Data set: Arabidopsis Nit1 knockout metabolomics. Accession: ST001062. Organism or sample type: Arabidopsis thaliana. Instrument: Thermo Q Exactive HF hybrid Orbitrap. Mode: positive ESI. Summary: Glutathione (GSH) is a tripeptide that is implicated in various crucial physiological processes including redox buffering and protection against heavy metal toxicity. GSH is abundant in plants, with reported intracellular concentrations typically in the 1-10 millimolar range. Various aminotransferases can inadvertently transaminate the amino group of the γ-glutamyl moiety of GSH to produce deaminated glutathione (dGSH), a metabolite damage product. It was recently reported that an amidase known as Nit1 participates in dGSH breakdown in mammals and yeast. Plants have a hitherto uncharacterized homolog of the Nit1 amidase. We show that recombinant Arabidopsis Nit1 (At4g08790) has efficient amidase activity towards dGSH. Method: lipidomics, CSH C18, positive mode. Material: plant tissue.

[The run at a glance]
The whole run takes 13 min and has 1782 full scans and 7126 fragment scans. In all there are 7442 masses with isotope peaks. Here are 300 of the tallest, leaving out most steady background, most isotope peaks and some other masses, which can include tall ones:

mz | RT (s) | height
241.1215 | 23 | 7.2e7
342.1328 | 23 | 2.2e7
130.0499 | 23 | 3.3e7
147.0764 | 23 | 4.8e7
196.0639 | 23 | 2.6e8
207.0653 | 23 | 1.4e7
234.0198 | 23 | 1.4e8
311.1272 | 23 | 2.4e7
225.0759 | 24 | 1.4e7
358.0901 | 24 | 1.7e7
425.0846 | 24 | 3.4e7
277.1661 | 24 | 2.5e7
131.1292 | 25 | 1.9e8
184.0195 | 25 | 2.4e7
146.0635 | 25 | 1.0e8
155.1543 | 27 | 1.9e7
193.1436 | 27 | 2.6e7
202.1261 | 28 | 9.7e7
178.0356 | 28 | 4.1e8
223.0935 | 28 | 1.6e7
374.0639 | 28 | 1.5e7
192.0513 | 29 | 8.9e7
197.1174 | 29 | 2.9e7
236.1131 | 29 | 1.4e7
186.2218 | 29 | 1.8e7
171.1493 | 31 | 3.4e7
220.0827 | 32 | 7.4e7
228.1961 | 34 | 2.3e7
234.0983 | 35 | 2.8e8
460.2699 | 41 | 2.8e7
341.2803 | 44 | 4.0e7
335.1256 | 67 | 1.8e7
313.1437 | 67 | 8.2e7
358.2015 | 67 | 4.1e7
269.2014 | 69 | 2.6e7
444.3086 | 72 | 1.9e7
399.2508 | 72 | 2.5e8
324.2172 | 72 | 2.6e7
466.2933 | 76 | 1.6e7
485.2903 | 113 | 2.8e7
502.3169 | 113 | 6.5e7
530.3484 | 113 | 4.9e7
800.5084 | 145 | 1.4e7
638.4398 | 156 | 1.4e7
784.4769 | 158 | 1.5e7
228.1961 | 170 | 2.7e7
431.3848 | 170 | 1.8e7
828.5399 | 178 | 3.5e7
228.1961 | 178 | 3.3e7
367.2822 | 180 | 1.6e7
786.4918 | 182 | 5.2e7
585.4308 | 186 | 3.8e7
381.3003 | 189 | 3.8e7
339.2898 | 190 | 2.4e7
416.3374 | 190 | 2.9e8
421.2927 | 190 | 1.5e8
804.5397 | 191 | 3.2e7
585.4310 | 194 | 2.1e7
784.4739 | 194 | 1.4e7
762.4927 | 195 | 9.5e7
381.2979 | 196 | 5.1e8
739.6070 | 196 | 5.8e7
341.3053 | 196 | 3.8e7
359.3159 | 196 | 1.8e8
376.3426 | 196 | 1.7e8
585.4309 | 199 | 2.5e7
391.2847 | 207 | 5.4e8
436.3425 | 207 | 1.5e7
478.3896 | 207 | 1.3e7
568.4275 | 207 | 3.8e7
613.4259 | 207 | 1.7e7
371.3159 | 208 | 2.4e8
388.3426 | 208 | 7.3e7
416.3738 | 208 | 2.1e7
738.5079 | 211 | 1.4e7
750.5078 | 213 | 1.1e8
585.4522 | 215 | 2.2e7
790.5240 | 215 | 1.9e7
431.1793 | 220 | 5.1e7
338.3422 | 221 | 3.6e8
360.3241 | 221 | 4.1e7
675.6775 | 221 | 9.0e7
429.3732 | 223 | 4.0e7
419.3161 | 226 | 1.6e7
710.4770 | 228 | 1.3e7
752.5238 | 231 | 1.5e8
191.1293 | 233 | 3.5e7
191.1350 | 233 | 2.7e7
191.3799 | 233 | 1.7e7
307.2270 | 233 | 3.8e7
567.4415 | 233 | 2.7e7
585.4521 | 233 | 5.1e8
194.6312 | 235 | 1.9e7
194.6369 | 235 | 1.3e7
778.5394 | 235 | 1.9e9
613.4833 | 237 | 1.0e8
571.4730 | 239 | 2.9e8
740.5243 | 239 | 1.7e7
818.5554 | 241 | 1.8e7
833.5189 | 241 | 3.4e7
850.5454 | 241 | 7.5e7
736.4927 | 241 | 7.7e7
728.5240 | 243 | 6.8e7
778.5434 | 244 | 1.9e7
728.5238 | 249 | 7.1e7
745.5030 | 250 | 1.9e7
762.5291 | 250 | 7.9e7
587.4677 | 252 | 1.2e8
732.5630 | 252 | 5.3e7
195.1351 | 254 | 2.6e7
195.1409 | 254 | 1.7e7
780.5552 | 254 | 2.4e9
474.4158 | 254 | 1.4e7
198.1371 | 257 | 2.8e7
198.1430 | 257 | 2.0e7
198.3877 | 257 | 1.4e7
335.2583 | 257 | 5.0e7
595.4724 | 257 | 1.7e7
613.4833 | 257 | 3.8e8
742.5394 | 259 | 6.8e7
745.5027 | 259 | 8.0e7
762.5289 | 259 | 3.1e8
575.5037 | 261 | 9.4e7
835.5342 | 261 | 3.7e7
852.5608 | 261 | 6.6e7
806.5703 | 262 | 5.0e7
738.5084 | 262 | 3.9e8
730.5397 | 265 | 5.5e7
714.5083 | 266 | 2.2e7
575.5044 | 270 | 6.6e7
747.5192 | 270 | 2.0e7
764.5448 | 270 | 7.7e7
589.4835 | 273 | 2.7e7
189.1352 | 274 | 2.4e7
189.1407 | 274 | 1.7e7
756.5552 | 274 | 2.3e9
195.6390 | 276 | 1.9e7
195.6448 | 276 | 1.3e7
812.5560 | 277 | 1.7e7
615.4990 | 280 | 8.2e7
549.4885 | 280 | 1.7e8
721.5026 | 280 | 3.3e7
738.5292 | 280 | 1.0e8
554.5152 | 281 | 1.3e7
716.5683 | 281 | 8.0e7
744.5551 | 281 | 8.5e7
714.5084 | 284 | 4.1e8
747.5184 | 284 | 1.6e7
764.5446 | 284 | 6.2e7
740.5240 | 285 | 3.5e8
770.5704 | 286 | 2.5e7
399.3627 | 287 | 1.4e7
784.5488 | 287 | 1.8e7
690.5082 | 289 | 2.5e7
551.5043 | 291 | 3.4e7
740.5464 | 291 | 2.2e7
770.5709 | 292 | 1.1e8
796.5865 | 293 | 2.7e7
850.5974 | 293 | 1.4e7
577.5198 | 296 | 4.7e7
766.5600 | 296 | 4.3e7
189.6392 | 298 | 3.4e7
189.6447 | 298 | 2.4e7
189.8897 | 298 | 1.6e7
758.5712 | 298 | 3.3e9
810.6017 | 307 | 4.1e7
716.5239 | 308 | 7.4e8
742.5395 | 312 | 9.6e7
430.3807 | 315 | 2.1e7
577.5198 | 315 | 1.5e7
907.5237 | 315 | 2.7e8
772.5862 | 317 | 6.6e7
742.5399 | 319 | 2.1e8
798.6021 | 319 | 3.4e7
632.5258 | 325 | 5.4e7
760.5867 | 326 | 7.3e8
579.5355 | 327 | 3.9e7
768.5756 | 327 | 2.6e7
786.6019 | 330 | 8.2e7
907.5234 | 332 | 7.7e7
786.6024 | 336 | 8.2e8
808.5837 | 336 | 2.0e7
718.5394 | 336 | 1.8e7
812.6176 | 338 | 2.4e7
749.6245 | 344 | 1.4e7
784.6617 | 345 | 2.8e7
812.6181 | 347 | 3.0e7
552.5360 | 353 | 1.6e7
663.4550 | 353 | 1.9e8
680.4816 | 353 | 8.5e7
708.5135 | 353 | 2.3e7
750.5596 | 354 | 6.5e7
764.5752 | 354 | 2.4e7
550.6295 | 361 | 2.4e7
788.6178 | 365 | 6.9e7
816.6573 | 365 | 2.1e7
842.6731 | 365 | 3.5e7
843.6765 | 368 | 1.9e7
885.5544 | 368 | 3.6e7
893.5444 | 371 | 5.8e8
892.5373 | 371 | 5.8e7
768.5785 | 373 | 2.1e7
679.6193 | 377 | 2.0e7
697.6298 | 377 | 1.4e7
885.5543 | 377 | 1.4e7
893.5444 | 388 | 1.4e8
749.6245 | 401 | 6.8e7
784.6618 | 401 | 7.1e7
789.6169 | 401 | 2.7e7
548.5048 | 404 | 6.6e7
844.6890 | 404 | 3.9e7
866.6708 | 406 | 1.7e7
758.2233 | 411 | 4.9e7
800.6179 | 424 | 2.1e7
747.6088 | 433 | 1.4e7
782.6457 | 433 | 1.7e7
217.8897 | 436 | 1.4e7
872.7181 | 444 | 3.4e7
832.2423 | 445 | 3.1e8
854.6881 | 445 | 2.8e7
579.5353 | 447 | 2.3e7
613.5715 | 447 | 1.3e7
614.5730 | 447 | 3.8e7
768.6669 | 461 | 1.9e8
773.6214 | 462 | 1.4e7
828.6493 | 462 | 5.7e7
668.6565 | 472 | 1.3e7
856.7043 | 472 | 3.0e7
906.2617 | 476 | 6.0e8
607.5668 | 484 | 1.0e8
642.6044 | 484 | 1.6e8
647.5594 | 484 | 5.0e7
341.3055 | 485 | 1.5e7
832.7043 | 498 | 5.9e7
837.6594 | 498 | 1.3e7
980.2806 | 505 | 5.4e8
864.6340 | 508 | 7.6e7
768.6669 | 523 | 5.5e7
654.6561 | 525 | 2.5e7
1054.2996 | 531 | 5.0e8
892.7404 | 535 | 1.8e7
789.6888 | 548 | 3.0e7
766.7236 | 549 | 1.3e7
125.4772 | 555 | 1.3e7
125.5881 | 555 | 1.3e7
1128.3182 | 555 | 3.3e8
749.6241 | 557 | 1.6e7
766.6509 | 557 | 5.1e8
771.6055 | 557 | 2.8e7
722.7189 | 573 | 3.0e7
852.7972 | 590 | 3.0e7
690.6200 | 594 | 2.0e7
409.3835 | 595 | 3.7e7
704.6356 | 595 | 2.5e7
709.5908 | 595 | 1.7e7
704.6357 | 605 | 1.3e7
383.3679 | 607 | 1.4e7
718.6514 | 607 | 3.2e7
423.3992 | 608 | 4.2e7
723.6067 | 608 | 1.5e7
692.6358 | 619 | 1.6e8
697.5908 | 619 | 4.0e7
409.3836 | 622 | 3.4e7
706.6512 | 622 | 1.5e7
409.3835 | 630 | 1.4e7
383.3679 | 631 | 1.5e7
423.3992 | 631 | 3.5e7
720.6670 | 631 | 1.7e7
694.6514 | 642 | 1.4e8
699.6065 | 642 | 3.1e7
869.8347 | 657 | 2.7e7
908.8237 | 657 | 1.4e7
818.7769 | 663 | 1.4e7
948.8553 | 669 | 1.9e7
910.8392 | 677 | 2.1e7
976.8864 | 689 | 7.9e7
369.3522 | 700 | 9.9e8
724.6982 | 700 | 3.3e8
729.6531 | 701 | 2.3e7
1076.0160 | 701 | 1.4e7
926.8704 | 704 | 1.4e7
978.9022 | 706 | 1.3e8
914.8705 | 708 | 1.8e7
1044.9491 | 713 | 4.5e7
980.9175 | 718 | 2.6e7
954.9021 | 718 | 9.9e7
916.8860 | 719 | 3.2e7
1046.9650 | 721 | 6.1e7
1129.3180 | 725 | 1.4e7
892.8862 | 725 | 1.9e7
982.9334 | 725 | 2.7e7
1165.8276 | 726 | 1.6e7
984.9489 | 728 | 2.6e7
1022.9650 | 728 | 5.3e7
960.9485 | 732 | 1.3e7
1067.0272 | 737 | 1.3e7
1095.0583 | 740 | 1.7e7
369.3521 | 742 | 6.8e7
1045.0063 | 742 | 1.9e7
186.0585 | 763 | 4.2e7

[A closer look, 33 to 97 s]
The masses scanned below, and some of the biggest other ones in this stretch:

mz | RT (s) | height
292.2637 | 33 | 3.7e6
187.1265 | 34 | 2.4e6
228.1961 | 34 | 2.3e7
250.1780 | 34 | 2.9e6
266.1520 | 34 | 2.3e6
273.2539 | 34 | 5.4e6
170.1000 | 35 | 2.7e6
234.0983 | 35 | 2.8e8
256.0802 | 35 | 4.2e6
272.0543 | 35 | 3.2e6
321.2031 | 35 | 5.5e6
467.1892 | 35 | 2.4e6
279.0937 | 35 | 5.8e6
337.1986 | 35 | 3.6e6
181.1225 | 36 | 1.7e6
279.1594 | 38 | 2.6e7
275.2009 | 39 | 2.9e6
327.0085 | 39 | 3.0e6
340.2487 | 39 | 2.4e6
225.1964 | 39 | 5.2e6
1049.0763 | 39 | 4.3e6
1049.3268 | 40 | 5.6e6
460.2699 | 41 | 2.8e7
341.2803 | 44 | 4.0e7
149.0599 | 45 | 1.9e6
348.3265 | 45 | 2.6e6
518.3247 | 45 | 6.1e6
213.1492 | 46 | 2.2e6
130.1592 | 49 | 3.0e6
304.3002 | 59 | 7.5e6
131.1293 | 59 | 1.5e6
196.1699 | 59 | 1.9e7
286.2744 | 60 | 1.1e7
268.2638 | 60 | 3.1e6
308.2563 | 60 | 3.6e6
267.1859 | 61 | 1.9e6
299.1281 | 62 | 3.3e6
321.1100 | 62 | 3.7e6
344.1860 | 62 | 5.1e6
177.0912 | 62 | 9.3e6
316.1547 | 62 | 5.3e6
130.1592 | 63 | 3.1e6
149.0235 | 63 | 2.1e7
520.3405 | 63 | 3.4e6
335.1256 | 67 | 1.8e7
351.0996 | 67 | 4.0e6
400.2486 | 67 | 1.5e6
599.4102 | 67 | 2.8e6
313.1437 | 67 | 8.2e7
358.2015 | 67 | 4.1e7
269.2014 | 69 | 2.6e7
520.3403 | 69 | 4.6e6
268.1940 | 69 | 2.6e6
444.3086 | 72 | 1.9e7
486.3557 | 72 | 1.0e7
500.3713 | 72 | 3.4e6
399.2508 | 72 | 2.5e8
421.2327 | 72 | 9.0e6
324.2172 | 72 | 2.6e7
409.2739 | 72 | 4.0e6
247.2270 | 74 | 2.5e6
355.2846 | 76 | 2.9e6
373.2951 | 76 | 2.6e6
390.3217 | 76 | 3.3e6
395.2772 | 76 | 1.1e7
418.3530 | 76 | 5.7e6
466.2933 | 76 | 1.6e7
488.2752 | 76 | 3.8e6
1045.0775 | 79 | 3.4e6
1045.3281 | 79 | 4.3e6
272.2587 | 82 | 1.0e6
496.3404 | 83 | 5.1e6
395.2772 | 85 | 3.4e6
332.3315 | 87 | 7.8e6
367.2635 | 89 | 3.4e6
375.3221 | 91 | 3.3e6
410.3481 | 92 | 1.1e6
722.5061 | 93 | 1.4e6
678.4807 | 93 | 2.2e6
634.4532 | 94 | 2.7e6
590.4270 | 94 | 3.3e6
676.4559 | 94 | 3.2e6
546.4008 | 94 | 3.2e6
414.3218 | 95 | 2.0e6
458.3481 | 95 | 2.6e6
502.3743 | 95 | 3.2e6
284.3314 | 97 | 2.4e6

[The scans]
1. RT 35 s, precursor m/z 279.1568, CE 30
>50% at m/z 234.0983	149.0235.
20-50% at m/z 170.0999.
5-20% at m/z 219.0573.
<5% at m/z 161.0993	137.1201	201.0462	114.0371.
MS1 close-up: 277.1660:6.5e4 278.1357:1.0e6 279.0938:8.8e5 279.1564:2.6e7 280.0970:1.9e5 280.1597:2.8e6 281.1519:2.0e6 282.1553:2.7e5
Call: Best ion formula, uncertain: C14H24NaO4+. Another ion of the same compound would help confirm this. Much of the strong signal is not assigned to this ion.

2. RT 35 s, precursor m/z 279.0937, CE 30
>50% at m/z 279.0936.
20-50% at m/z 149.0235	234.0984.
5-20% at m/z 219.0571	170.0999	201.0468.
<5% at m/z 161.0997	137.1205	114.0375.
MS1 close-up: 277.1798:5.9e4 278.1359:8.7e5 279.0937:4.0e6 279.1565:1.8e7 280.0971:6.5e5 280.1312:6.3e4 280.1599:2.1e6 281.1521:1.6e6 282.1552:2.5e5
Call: Composition C18H16OP+; not identified further. The spectrum may be mixed.

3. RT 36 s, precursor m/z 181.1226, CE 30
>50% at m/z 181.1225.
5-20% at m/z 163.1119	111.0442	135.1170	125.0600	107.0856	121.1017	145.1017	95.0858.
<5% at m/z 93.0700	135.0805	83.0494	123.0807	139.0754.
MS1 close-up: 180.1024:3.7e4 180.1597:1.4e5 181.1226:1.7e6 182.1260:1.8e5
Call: Composition C11H17O2+; not identified further. Estimated probability 1.00.

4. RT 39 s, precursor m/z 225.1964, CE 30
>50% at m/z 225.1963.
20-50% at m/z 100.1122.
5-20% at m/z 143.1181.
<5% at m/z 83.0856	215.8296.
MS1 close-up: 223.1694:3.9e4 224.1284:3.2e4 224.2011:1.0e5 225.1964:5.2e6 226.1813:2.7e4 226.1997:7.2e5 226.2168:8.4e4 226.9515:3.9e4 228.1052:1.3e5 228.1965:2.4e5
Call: Fragment formulas: 143.1181 C7H15N2O+, 100.1122 C6H14N+. C13H24N2O, seen as [M+H]+; assigned to Dicyclohexylurea, O=C(NC1CCCCC1)NC1CCCCC1. Estimated probability 0.98. Likely class: Organic carbonic acids and derivatives.
Candidates for C13H24N2O [M+H]+, with the chance of each:
  Dicyclohexylurea, O=C(NC1CCCCC1)NC1CCCCC1 98%
  something else 2%

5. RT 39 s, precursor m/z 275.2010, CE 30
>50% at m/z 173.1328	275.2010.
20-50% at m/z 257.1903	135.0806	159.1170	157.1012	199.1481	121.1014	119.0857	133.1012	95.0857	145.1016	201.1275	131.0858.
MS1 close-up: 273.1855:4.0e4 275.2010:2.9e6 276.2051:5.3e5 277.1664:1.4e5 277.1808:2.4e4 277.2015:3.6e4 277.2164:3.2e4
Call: Composition C18H27O2+; not identified further. Estimated probability 1.00.

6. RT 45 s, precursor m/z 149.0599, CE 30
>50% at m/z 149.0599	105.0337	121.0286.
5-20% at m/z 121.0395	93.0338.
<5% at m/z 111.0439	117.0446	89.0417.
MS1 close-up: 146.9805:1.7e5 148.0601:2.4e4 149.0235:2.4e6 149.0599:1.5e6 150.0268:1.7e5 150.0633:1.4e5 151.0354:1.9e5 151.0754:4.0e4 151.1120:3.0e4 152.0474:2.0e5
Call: Assigned ions: 121.0286 C7H5O2+, 111.0439 C6H7O2+, 105.0337 C7H5O+, 93.0338 C6H5O+. Composition C9H9O2+; not identified further. Estimated probability 1.00.
Candidates for C9H10O3 [M+H-H2O]+, with the chance of each:
  Ethyl salicylate, CCOC(=O)c1ccccc1O 36%
  2-Ethoxybenzoic acid, CCOc1ccccc1C(=O)O 3%
  something else 61%

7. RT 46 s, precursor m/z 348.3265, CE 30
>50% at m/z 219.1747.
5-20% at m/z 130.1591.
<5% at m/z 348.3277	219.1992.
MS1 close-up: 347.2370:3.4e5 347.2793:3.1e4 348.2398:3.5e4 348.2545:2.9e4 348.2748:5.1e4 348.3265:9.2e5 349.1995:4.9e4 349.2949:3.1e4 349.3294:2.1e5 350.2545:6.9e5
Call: Composition C23H42NO+; not identified further. Estimated probability 0.99. Likely class: Benzene and substituted derivatives.

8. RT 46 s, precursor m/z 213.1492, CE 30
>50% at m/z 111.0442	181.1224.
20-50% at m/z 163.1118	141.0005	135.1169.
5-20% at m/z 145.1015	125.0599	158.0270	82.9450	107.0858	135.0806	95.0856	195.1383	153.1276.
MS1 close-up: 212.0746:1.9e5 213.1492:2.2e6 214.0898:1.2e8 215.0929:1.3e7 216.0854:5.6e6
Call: Likely formula C12H20O3 ([M+H]+, ion C12H21O3+). Estimated probability 0.96.
Candidates for C12H20O3 [M+H]+, with the chance of each:
  3-hexylidene-4-methoxy-5-methyloxolan-2-one, CCCCCC=C1C(=O)OC(C)C1OC 6%
  3-hexan-2-yl-4-(methoxymethyl)-2H-furan-5-one, CCCCC(C)C1=C(COC)C(=O)OC1 4%
  5-methoxy-3,4-dimethyl-5-pentylfuran-2-one, CCCCCC1(OC)OC(=O)C(C)=C1C 4%
  something else 86%

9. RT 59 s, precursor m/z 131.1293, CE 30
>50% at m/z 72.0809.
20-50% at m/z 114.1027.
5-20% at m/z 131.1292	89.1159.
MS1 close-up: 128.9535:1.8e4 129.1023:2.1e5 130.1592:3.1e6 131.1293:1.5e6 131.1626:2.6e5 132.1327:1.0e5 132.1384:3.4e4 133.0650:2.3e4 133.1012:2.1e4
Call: Assigned ions: 114.1027 C5H12N3+, 72.0809 C4H10N+. C5H14N4, seen as [M+H]+; assigned to Agmatine, N=C(N)NCCCCN. Estimated probability 0.90. Likely class: Organonitrogen compounds.
Candidates for C5H14N4 [M+H]+, with the chance of each:
  Agmatine, N=C(N)NCCCCN 90%
  something else 10%

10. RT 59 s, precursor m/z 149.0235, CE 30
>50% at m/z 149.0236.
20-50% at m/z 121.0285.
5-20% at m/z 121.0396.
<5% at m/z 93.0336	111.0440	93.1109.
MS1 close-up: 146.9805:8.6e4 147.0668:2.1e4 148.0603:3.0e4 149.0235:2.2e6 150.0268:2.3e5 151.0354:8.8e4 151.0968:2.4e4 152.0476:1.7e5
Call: Composition C8H5O3+; not identified further. Estimated probability 1.00.

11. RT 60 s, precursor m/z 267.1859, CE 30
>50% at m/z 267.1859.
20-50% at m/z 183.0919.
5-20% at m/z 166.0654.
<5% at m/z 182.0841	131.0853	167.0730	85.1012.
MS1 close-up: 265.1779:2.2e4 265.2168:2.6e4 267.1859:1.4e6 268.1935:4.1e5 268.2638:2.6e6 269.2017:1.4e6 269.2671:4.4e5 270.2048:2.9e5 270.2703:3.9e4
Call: Composition C18H23N2+; not identified further. Estimated probability 1.00.
Candidates for C18H22N2 [M+H]+, with the chance of each:
  CC(C)CC(C)N=C1C=CC(=Nc2ccccc2)C=C1 30%
  CCC(C)C(C)N=C1C=CC(=Nc2ccccc2)C=C1 4%
  something else 66%

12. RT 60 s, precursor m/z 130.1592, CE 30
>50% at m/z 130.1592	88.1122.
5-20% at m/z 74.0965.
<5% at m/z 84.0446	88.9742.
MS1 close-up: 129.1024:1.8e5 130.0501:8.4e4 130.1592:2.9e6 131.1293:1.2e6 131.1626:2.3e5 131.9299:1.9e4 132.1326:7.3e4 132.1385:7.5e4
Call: Fragment formulas: 88.1122 C5H14N+, 74.0965 C4H12N+. Composition C8H20N+; not identified further. Estimated probability 1.00. Likely class: Organonitrogen compounds.

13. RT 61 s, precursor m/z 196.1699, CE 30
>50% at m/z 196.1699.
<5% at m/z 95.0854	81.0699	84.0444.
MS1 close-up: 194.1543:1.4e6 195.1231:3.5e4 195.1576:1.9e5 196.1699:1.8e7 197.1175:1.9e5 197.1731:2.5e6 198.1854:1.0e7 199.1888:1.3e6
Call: Composition C12H22NO+; not identified further. Estimated probability 1.00.

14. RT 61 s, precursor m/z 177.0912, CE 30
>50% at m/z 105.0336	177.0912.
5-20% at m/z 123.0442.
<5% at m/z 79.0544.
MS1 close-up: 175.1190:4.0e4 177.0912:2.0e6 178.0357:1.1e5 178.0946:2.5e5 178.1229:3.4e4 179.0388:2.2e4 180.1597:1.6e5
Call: Fragments: 123.0442 C7H7O2+, 105.0336 C7H5O+. Composition C11H13O2+; not identified further. Estimated probability 0.99.

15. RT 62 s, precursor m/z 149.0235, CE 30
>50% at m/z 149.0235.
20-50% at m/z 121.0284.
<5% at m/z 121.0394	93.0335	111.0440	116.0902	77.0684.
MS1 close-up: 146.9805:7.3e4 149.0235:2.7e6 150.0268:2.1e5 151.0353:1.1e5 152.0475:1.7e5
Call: Composition C8H5O3+; not identified further. Possibly formed in the source. Estimated probability 1.00.

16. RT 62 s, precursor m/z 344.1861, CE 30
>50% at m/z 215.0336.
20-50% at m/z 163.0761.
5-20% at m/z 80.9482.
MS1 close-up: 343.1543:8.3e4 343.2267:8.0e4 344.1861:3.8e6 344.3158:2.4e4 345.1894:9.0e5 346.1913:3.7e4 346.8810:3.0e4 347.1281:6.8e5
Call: Composition C20H26NO4+; not identified further. Estimated probability 0.90.

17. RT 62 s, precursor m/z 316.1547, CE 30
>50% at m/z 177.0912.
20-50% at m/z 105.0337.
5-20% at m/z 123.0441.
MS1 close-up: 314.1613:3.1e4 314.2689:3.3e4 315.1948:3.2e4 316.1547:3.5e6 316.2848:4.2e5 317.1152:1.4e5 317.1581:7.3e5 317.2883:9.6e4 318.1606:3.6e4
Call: Likely formula C18H18O4 ([M+NH4]+, ion C18H22NO4+). Estimated probability 0.99. Likely class: Benzene and substituted derivatives.
Candidates for C18H18O4 [M+NH4]+, with the chance of each:
  4-benzoyloxybutyl benzoate, O=C(OCCCCOC(=O)c1ccccc1)c1ccccc1 18%
  3-benzoyloxybutyl benzoate, CC(CCOC(=O)c1ccccc1)OC(=O)c1ccccc1 6%
  3-benzoyloxybutan-2-yl benzoate, CC(OC(=O)c1ccccc1)C(C)OC(=O)c1ccccc1 5%
  something else 71%

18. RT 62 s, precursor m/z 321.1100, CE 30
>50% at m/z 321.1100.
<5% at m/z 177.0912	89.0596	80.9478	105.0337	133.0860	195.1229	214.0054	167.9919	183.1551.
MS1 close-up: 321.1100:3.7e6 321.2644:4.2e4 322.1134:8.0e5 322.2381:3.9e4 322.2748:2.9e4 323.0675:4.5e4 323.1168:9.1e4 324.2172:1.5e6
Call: Appears at about the same time as scan 17, and together they fit one molecule, C18H18O4, as [M+NH4]+ there and [M+Na]+ here. So this ion is probably C18H18NaO4+.

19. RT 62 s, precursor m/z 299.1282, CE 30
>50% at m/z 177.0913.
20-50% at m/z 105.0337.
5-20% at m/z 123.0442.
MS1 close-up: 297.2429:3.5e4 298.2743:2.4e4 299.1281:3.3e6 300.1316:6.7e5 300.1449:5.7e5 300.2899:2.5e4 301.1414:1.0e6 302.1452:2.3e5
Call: Comes out with scan 17, and the two masses fit one molecule, C18H18O4, as [M+NH4]+ there and [M+H]+ here. So this ion is probably C18H19O4+.
Candidates for C18H18O4 [M+H]+, with the chance of each:
  4-benzoyloxybutyl benzoate, O=C(OCCCCOC(=O)c1ccccc1)c1ccccc1 17%
  3-benzoyloxybutyl benzoate, CC(CCOC(=O)c1ccccc1)OC(=O)c1ccccc1 8%
  something else 75%

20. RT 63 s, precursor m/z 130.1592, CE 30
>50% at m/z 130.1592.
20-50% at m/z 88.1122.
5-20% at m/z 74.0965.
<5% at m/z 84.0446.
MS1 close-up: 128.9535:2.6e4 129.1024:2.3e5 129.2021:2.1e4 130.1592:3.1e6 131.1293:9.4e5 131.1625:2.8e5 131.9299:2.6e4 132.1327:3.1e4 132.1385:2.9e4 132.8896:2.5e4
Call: Fragment formulas: 88.1122 C5H14N+, 74.0965 C4H12N+. Composition C8H20N+; not identified further. Estimated probability 1.00. Likely class: Organonitrogen compounds.

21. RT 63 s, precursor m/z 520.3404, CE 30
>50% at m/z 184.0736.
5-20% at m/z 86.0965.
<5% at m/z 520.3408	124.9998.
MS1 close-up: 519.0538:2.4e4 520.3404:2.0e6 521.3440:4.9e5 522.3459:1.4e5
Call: Likely formula C26H50NO7P ([M+H]+, ion C26H51NO7P+). Estimated probability 0.92. Likely class: Glycerophospholipids.

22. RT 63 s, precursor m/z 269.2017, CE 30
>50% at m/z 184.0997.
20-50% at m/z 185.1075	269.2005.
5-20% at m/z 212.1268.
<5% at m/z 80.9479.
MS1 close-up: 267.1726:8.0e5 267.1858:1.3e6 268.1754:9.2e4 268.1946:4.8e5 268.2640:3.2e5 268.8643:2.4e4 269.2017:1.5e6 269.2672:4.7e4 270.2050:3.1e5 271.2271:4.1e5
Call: Level 2: 6PPD | C18H24N2 | [M+H]+ | CC(C)CC(C)Nc1ccc(Nc2ccccc2)cc1

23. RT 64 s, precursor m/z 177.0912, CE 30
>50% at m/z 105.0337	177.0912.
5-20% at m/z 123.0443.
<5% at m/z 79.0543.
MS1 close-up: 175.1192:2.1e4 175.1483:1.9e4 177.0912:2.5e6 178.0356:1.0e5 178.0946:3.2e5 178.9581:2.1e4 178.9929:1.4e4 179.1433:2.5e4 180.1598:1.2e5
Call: Appears at about the same time as scan 17, whose fragments include this mass, so it may be a piece formed before the scan. Going by this scan only: Composition C11H13O2+; not identified further. Estimated probability 0.99. Likely class: Benzene and substituted derivatives.

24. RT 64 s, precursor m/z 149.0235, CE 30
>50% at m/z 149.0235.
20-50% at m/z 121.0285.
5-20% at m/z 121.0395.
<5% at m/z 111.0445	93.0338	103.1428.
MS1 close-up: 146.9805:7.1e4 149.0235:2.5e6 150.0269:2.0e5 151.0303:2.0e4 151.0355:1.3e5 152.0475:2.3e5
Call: Composition C8H5O3+; not identified further. Estimated probability 1.00.

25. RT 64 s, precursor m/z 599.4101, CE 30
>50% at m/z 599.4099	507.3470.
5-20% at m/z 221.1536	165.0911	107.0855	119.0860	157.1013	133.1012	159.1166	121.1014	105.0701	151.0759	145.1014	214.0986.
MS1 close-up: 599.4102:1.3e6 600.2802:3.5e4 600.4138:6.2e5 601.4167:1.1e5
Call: Assigned ions: 507.3470 C33H47O4+, 221.1536 C14H21O2+, 165.0911 C10H13O2+, 107.0855 C8H11+. Composition C40H55O4+; not identified further. Estimated probability 0.99. Likely class: Prenol lipids.

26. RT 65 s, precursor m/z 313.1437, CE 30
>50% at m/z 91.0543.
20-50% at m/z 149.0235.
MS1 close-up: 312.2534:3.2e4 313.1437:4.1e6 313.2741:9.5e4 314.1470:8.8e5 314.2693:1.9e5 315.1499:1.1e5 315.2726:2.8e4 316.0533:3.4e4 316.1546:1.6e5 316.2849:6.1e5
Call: Benzyl butyl phthalate, CCCCOC(=O)c1ccccc1C(=O)OCc1ccccc1 or a close isomer (C19H20O4, [M+H]+). Estimated probability 0.97. Likely class: Benzene and substituted derivatives.

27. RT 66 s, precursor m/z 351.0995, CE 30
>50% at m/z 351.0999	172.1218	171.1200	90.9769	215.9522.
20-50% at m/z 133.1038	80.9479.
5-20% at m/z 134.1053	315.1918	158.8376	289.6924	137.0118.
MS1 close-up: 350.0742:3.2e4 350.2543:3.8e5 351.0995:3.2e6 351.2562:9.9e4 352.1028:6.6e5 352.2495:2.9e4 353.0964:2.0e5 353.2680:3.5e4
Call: Elutes with scan 26, and together they fit one molecule, C19H20O4, as [M+H]+ there and [M+K]+ here. That would make the ion C19H20KO4+.

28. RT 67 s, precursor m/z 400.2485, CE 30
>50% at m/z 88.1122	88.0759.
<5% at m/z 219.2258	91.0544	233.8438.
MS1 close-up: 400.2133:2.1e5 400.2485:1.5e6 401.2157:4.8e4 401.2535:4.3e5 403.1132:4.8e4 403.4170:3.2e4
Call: Fragments with one fitting formula: 88.1122 C5H14N+, 88.0759 C4H10NO+. Ranked ion formulas (unconfirmed): C24H34NO4+ 0.87.

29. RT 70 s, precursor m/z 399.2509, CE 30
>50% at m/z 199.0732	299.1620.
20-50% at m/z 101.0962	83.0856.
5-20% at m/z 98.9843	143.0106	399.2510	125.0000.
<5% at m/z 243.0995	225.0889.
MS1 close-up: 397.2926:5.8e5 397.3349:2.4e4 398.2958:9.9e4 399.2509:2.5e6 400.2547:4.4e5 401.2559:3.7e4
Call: Putatively Tri(butoxyethyl)phosphate (C18H39O7P, [M+H]+): CCCCOCCOP(=O)(OCCOCCCC)OCCOCCCC. (Organic acids and derivatives > Organic phosphoric acids and derivatives)

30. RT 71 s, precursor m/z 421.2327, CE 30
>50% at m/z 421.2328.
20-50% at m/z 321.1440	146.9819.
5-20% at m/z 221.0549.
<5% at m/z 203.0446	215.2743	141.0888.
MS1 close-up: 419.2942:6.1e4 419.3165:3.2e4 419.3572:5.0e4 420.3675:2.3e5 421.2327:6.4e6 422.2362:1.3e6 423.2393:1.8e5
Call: Elutes with scan 29, and together they fit one molecule, C18H39O7P, as [M+H]+ there and [M+Na]+ here. So this ion is probably C18H39NaO7P+.
Candidates for C18H39O7P [M+Na]+, with the chance of each:
  Tri(butoxyethyl)phosphate, CCCCOCCOP(=O)(OCCOCCCC)OCCOCCCC 17%
  something else 83%

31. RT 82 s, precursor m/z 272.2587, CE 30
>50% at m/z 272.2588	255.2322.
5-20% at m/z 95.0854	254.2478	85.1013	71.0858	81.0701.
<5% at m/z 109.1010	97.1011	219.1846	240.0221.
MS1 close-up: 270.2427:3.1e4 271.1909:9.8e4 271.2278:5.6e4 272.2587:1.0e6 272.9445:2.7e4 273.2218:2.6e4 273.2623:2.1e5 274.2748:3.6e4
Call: Peaks explained: 255.2322 C16H31O2+, 95.0854 C7H11+. Level 2: Myristoyl Ethanolamide | C16H33NO2 | [M+H]+ | CCCCCCCCCCCCCC(=O)NCCO Chain, branch and double-bond positions are not determined.

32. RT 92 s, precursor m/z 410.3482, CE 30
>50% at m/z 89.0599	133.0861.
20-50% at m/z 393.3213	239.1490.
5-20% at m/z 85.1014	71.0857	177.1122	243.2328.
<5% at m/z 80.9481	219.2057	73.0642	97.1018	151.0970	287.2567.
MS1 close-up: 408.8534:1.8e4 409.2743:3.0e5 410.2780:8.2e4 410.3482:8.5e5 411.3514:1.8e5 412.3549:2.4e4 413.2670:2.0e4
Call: Mass differences fit NH3 to 393.3213. Tentatively 2-[2-[2-[2-(2-undecoxyethoxy)ethoxy]ethoxy]ethoxy]ethanol, CCCCCCCCCCCOCCOCCOCCOCCOCCO or a related isomer (C21H44O6, [M+NH4]+). Estimated probability 0.65. Likely class: Organooxygen compounds.

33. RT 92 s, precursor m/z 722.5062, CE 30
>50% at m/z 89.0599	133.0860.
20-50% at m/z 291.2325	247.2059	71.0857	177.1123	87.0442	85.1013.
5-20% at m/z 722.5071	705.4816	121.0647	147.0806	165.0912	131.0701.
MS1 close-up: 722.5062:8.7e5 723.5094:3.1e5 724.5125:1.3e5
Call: Fragment formulas: 291.2325 C19H31O2+, 247.2059 C17H27O+, 133.0860 C6H13O3+, 89.0599 C4H9O2+. Tentatively CCCCCCCCCc1ccc(OCCOCCOCCOCCOCCOCCOCCOCCOCCOCCOCCO)cc1 or a related isomer (C37H68O12, [M+NH4]+). Estimated probability 0.52. Likely class: Phenol ethers.
Candidates for C37H68O12 [M+NH4]+, with the chance of each:
  CCCCCCCCCc1ccc(OCCOCCOCCOCCOCCOCCOCCOCCOCCOCCOCCO)cc1 37%
  CCCCCCC(C)(C)c1ccc(OCCOCCOCCOCCOCCOCCOCCOCCOCCOCCOCCO)cc1 11%
  CCC(C)CCC(CC)c1ccc(OCCOCCOCCOCCOCCOCCOCCOCCOCCOCCOCCO)cc1 6%
  something else 46%

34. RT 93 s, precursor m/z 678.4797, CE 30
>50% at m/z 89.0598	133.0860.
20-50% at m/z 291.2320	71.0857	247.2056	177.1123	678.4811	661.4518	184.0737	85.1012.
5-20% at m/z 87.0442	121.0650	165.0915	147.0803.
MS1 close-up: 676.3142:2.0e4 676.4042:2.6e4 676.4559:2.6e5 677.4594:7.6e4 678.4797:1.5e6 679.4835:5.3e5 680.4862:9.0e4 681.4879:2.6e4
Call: Mass differences fit NH3 to 661.4518. Fragments: 291.2320 C19H31O2+, 133.0860 C6H13O3+, 89.0598 C4H9O2+. Tentatively CCCCCCCCCc1ccc(OCCOCCOCCOCCOCCOCCOCCOCCOCCOCCO)cc1 or a related isomer (C35H64O11, [M+NH4]+). Estimated probability 0.52.
Candidates for C35H64O11 [M+NH4]+, with the chance of each:
  CCCCCCCCCc1ccc(OCCOCCOCCOCCOCCOCCOCCOCCOCCOCCO)cc1 18%
  CCCCCCC(C)(C)c1ccc(OCCOCCOCCOCCOCCOCCOCCOCCOCCOCCO)cc1 14%
  CC(C)CC(C)CC(C)c1ccc(OCCOCCOCCOCCOCCOCCOCCOCCOCCOCCO)cc1 6%
  something else 62%

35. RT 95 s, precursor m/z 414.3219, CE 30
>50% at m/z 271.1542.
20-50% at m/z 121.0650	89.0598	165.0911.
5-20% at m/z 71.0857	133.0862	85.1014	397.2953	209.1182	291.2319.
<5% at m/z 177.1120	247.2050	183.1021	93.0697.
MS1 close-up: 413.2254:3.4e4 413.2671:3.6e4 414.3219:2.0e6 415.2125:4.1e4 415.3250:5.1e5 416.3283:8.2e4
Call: Composition C23H44NO5+; not identified further. Estimated probability 1.00.

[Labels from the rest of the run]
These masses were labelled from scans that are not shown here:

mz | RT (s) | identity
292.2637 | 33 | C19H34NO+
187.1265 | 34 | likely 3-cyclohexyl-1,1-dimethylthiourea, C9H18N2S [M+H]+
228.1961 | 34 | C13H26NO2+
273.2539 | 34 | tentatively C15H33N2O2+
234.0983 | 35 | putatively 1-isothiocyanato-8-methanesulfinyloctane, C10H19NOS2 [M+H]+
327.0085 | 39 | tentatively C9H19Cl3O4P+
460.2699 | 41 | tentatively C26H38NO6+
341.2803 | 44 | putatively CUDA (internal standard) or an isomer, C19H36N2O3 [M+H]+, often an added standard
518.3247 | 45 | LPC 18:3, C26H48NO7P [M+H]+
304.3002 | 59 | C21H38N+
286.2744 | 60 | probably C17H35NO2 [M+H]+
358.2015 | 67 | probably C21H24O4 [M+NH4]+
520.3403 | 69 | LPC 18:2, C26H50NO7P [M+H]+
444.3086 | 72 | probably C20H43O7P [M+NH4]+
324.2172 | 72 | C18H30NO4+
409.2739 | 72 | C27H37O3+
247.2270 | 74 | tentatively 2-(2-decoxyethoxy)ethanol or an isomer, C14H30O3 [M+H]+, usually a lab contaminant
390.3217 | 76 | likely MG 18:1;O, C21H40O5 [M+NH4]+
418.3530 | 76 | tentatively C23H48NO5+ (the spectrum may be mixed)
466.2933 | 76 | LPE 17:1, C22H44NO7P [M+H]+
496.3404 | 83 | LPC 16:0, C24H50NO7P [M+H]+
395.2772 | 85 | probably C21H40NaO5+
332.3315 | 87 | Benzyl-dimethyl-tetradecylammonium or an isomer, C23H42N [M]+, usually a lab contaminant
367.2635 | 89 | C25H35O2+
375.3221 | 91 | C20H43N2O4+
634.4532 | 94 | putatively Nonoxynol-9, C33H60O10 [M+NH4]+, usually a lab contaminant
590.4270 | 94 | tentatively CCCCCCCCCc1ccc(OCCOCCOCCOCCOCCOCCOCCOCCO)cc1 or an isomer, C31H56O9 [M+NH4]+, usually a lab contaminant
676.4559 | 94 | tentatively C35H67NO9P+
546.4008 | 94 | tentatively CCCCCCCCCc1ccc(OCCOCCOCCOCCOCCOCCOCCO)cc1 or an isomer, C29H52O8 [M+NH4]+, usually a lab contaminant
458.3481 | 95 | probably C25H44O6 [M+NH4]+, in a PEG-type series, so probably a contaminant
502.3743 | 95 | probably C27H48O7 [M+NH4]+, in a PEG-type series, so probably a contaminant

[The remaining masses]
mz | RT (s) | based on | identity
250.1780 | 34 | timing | probably [M+Na]+ of the molecule that gives 228.1961 (C13H25NO2)
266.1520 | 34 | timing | probably [M+K]+ of the molecule that gives 228.1961 (C13H25NO2)
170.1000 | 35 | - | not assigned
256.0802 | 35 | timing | probably [M+Na]+ of the molecule that gives 234.0983 (putatively 1-isothiocyanato-8-methanesulfinyloctane)
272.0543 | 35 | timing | probably [M+K]+ of the molecule that gives 234.0983 (putatively 1-isothiocyanato-8-methanesulfinyloctane)
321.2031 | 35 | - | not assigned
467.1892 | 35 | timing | probably [2M+H]+ of the molecule that gives 234.0983 (putatively 1-isothiocyanato-8-methanesulfinyloctane)
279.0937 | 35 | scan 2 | probably C18H16OP+ (the spectrum may be mixed)
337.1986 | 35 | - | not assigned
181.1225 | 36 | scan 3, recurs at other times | C11H17O2+ (perhaps background, or a peak's tail)
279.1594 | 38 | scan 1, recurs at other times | tentatively C14H24NaO4+ (the spectrum may be mixed) (perhaps background, or a peak's tail)
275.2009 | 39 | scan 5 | C18H27O2+
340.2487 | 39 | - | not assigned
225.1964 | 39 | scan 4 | Dicyclohexylurea, C13H24N2O [M+H]+, usually a lab contaminant
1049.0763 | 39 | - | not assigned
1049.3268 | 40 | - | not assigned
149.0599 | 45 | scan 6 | C9H9O2+
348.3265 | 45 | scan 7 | C23H42NO+
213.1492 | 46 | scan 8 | probably C12H20O3 [M+H]+
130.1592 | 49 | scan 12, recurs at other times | C8H20N+ (perhaps background, or a peak's tail)
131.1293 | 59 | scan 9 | Agmatine, C5H14N4 [M+H]+
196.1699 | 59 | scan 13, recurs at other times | C12H22NO+ (perhaps background, or a peak's tail)
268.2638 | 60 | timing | probably [M+H-H2O]+ of the molecule that gives 286.2744 (C17H35NO2)
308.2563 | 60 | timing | probably [M+Na]+ of the molecule that gives 286.2744 (C17H35NO2)
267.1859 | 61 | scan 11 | C18H23N2+
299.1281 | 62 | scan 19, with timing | probably [M+H]+ of the molecule that gives 316.1547 (C18H18O4)
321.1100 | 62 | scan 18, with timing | probably [M+Na]+ of the molecule that gives 316.1547 (C18H18O4)
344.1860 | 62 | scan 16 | C20H26NO4+
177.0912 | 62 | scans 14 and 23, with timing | C11H13O2+, probably an in-source fragment of the molecule that gives 316.1547 (C18H18O4)
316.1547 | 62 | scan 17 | probably C18H18O4 [M+NH4]+
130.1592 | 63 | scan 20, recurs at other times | C8H20N+ (perhaps background, or a peak's tail)
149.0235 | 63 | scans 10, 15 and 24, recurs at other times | C8H5O3+ (perhaps background, or a peak's tail)
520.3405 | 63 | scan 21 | probably C26H50NO7P [M+H]+
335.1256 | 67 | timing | probably [M+Na]+ of the molecule that gives 313.1437 (Benzyl butyl phthalate or an isomer), usually a lab contaminant
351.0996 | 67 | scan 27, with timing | probably [M+K]+ of the molecule that gives 313.1437 (Benzyl butyl phthalate or an isomer), usually a lab contaminant
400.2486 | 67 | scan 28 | not assigned
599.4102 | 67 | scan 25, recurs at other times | C40H55O4+ (perhaps background, or a peak's tail)
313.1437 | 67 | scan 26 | Benzyl butyl phthalate or an isomer, C19H20O4 [M+H]+, usually a lab contaminant
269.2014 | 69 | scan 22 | putatively 6PPD, C18H24N2 [M+H]+, usually a lab contaminant
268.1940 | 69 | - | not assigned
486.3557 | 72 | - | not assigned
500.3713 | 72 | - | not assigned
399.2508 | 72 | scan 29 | putatively Tri(butoxyethyl)phosphate, C18H39O7P [M+H]+, usually a lab contaminant
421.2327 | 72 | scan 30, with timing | probably [M+Na]+ of the molecule that gives 399.2508 (putatively Tri(butoxyethyl)phosphate), usually a lab contaminant
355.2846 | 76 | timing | probably [M+H-H2O]+ of the molecule that gives 390.3217 (likely MG 18:1;O)
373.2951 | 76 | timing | probably [M+H]+ of the molecule that gives 390.3217 (likely MG 18:1;O)
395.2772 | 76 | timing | probably [M+Na]+ of the molecule that gives 390.3217 (likely MG 18:1;O)
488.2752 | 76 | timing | probably [M+Na]+ of the molecule that gives 466.2933 (LPE 17:1)
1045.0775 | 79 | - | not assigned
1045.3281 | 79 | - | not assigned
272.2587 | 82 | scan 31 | putatively Myristoyl Ethanolamide or an isomer, C16H33NO2 [M+H]+
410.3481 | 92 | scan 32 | tentatively 2-[2-[2-[2-(2-undecoxyethoxy)ethoxy]ethoxy]ethoxy]ethanol or an isomer, C21H44O6 [M+NH4]+, usually a lab contaminant
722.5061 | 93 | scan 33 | tentatively CCCCCCCCCc1ccc(OCCOCCOCCOCCOCCOCCOCCOCCOCCOCCOCCO)cc1 or an isomer, C37H68O12 [M+NH4]+, usually a lab contaminant
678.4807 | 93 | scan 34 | tentatively CCCCCCCCCc1ccc(OCCOCCOCCOCCOCCOCCOCCOCCOCCOCCO)cc1 or an isomer, C35H64O11 [M+NH4]+, usually a lab contaminant
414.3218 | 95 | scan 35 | C23H44NO5+
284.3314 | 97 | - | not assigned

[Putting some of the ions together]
- At 34 s, 3 masses probably come from one molecule, C13H25NO2: 228.1961 [M+H]+, 250.1780 [M+Na]+ and 266.1520 [M+K]+.
- At 35 s, 4 masses probably come from one molecule, putatively 1-isothiocyanato-8-methanesulfinyloctane (C10H19NOS2): 234.0983 [M+H]+, 256.0802 [M+Na]+, 272.0543 [M+K]+ and 467.1892 [2M+H]+.
- At 60 s, 3 masses probably come from one molecule, C17H35NO2: 286.2744 [M+H]+, 308.2563 [M+Na]+ and 268.2638 [M+H-H2O]+.
- At 62 s, 4 masses probably come from one molecule, C18H18O4: 316.1547 [M+NH4]+, 299.1281 [M+H]+, 321.1100 [M+Na]+ and 177.0912 fragment.
- At 67 s, 3 masses probably come from one molecule, Benzyl butyl phthalate or an isomer (C19H20O4), usually a lab contaminant: 313.1437 [M+H]+, 335.1256 [M+Na]+ and 351.0996 [M+K]+.
- At 72 s, 2 masses probably come from one molecule, putatively Tri(butoxyethyl)phosphate (C18H39O7P), usually a lab contaminant: 399.2508 [M+H]+ and 421.2327 [M+Na]+.
- At 76 s, 2 masses probably come from one molecule, LPE 17:1 (C22H44NO7P): 466.2933 [M+H]+ and 488.2752 [M+Na]+.
- At 76 s, 4 masses probably come from one molecule, likely MG 18:1;O (C21H40O5): 390.3217 [M+NH4]+, 373.2951 [M+H]+, 395.2772 [M+Na]+ and 355.2846 [M+H-H2O]+.